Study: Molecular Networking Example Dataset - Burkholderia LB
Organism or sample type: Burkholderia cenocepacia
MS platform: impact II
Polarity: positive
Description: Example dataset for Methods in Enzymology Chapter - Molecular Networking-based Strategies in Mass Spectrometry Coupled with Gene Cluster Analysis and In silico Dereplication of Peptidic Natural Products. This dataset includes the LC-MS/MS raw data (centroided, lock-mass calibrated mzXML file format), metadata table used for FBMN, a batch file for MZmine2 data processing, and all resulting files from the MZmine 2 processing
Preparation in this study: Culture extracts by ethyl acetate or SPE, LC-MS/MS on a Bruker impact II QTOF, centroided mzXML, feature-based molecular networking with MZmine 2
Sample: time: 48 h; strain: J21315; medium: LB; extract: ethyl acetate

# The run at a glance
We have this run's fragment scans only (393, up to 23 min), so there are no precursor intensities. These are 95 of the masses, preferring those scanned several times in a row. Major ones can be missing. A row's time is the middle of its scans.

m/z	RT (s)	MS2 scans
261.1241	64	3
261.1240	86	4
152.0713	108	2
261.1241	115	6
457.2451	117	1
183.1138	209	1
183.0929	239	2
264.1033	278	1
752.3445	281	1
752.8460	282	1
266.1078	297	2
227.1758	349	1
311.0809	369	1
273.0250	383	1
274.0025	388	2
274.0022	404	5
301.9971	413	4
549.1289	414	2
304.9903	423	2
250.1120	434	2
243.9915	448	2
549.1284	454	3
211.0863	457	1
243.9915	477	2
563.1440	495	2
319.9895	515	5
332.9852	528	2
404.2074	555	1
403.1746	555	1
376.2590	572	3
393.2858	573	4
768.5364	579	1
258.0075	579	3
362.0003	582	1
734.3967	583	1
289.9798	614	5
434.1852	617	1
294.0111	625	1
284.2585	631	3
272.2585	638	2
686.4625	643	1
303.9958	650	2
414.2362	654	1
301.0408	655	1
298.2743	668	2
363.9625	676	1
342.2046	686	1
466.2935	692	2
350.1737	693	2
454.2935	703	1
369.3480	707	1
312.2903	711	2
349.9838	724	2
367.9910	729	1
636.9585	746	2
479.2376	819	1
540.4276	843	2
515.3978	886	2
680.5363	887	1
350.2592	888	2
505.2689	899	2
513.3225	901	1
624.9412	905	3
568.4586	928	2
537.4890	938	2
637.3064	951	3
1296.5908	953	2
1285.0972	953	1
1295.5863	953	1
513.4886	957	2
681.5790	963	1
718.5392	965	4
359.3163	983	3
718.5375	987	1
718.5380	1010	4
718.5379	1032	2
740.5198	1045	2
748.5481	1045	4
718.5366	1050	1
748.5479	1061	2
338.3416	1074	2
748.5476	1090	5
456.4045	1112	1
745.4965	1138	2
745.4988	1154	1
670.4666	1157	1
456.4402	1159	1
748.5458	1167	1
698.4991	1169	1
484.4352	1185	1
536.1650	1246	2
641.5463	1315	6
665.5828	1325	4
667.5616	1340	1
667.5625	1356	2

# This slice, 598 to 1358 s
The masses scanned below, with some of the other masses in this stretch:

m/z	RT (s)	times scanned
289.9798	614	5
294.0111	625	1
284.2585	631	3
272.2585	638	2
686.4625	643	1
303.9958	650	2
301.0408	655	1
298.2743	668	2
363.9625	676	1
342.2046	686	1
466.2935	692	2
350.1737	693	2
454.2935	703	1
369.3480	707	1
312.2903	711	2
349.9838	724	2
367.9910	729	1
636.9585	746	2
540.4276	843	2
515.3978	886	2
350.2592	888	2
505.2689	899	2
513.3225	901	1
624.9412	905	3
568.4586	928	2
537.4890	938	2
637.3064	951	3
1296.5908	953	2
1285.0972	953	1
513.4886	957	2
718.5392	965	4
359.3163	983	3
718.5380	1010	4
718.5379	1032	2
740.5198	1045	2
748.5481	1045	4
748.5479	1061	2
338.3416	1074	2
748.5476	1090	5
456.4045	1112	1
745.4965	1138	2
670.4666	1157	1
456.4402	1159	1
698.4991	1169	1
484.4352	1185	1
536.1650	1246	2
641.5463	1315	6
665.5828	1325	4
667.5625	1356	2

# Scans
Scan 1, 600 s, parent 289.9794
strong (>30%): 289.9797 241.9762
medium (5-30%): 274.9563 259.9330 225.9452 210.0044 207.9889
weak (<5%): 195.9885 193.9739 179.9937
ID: Likely inorganic or metal-containing ion.

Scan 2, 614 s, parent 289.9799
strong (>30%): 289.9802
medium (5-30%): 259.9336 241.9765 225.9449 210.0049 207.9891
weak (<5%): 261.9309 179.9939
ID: Likely inorganic or metal-containing ion.

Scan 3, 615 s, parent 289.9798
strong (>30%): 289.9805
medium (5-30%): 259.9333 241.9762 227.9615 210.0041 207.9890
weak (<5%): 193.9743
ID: Likely inorganic or metal-containing ion.

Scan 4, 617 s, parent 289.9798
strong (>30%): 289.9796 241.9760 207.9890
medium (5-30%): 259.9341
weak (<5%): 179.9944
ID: Likely inorganic or metal-containing ion. This scan alone may not settle the call.

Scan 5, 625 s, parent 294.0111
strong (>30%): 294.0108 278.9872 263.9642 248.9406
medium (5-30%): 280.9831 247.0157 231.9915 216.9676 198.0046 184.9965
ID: Likely inorganic or metal-containing ion.

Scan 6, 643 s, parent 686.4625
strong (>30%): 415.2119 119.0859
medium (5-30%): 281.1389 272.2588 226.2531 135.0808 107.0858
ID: Formula candidates: C40H64NO8+ 0.16.

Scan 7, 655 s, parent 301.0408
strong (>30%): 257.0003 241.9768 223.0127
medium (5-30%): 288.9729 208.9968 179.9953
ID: Reads as iron adduct ion (FeC8H21O6S+).

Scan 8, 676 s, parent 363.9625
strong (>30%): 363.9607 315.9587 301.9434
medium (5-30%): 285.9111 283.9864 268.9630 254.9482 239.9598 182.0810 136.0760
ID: Formula candidates: C15H11BrNO3S+ 0.10. Mass differences fit CH4S to 315.9587.

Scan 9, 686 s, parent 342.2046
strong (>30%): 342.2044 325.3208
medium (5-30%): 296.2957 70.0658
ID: Ion formula probably C19H29NNaO3+.

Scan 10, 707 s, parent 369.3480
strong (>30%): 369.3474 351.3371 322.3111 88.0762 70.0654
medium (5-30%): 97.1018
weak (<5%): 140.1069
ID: Likely formula C22H44N2O2 ([M+H]+, ion C22H45N2O2+).
Peak formulas, by exact mass:
- 369.3474 C22H45N2O2+ precursor
- 351.3371 C22H43N2O+ loss of H2O
- 322.3111 C21H40NO+ loss of CH5NO
- 97.1018 C7H13+
- 88.0762 C4H10NO+
- 70.0654 C4H8N+

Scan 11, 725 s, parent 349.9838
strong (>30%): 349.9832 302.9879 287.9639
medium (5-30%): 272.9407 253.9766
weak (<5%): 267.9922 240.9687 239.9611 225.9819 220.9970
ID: Likely inorganic or metal-containing ion.

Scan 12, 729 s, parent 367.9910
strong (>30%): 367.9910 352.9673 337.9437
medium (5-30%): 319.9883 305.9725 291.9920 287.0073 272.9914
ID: Formula candidates: C10H10NO12S+ 0.13. Mass differences fit CH4S to 319.9883.

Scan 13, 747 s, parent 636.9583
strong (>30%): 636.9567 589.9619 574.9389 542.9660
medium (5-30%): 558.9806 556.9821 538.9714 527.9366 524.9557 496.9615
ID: Likely inorganic or metal-containing ion.

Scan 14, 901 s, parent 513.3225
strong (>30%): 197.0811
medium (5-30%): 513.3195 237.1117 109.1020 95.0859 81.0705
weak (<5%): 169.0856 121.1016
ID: Formula candidates: C31H45O6+ 0.13. By mass alone: 109.1020 C8H13+, 81.0705 C6H9+.

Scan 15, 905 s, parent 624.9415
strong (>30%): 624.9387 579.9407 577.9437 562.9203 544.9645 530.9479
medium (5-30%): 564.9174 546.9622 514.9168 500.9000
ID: Likely inorganic or metal-containing ion.

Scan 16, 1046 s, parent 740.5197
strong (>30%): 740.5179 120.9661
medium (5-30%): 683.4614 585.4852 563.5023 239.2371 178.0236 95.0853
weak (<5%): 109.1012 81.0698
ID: Composition C39H76NNaO8P+; not identified further. Class: Glycerophospholipids.
Peak formulas, by exact mass:
- 740.5179 C39H76NNaO8P+ precursor
- 683.4614 C36H69NaO8P+ loss of C3H7N
- 239.2371 C16H31O+
- 178.0236 C3H10NNaO4P+
- 109.1012 C8H13+
- 95.0853 C7H11+
- 81.0698 C6H9+

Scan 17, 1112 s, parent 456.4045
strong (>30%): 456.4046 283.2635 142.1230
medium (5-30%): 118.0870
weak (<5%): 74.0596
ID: Ion formula probably C27H54NO4+. This scan alone may not settle the call.
Peak formulas, by exact mass:
- 456.4046 C27H54NO4+ precursor
- 283.2635 C18H35O2+
- 142.1230 C8H16NO+
- 118.0870 C5H12NO2+
- 74.0596 C3H8NO+

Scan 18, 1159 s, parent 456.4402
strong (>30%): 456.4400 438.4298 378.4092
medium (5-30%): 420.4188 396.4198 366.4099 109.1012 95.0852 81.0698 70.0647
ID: Likely the lipid Cer 28:0;O2 (C28H57NO3, [M+H]+).
Peak formulas, by exact mass:
- 456.4400 C28H58NO3+ precursor
- 438.4298 C28H56NO2+ loss of H2O
- 420.4188 C28H54NO+ loss of 2 H2O
- 396.4198 C26H54NO+ loss of C2H4O2
- 378.4092 C26H52N+ loss of C2H6O3
- 366.4099 C25H52N+ loss of C3H6O3
- 109.1012 C8H13+
- 95.0852 C7H11+
- 81.0698 C6H9+
- 70.0647 C4H8N+

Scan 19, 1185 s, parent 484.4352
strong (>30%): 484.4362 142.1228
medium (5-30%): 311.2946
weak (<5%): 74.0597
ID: Ion formula probably C29H58NO4+. Class: Fatty Acyls.
Peak formulas, by exact mass:
- 484.4362 C29H58NO4+ precursor
- 311.2946 C20H39O2+
- 142.1228 C8H16NO+
- 74.0597 C3H8NO+

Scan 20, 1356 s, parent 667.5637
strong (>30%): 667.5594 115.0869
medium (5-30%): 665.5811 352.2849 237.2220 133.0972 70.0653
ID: Ion formula probably C39H75N2O6+. Class: Carboxylic acids and derivatives.
Peak formulas, by exact mass:
- 667.5594 C39H75N2O6+ precursor
- 352.2849 C21H38NO3+
- 237.2220 C16H29O+
- 133.0972 C5H13N2O2+
- 115.0869 C5H11N2O+
- 70.0653 C4H8N+

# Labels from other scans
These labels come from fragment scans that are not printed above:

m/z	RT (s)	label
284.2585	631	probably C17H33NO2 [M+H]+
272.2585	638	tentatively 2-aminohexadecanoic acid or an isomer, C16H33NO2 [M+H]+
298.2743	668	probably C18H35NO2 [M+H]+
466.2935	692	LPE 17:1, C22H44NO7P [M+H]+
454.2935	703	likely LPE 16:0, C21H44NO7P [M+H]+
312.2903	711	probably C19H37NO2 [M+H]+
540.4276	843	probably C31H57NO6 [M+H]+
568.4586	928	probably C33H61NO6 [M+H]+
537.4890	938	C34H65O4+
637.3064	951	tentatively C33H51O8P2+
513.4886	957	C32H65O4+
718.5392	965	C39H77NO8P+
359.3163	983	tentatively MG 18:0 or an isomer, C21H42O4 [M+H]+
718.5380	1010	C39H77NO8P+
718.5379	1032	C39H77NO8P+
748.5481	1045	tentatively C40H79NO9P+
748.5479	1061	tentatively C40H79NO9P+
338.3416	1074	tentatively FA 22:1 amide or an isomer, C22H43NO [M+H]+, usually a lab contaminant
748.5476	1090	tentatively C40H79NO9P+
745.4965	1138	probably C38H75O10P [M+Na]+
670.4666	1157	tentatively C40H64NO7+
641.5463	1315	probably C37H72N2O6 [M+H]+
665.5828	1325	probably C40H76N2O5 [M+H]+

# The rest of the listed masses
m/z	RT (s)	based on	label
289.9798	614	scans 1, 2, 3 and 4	probably an inorganic or metal-containing ion
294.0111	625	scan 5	probably an inorganic or metal-containing ion
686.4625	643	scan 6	unassigned
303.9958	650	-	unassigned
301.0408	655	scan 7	probably an iron adduct ion
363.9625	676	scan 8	unassigned
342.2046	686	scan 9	tentatively C19H29NNaO3+
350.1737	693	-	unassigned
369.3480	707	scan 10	probably C22H44N2O2 [M+H]+
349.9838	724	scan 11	probably an inorganic or metal-containing ion
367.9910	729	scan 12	unassigned
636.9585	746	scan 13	probably an inorganic or metal-containing ion
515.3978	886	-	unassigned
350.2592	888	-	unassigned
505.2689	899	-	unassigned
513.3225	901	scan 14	unassigned
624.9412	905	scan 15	probably an inorganic or metal-containing ion
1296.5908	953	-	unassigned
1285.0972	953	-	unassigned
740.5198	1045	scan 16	C39H76NNaO8P+
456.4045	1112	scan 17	tentatively C27H54NO4+
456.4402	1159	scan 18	likely Cer 28:0;O2, C28H57NO3 [M+H]+
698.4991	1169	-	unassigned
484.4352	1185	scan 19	tentatively C29H58NO4+
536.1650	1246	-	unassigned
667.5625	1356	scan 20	tentatively C39H75N2O6+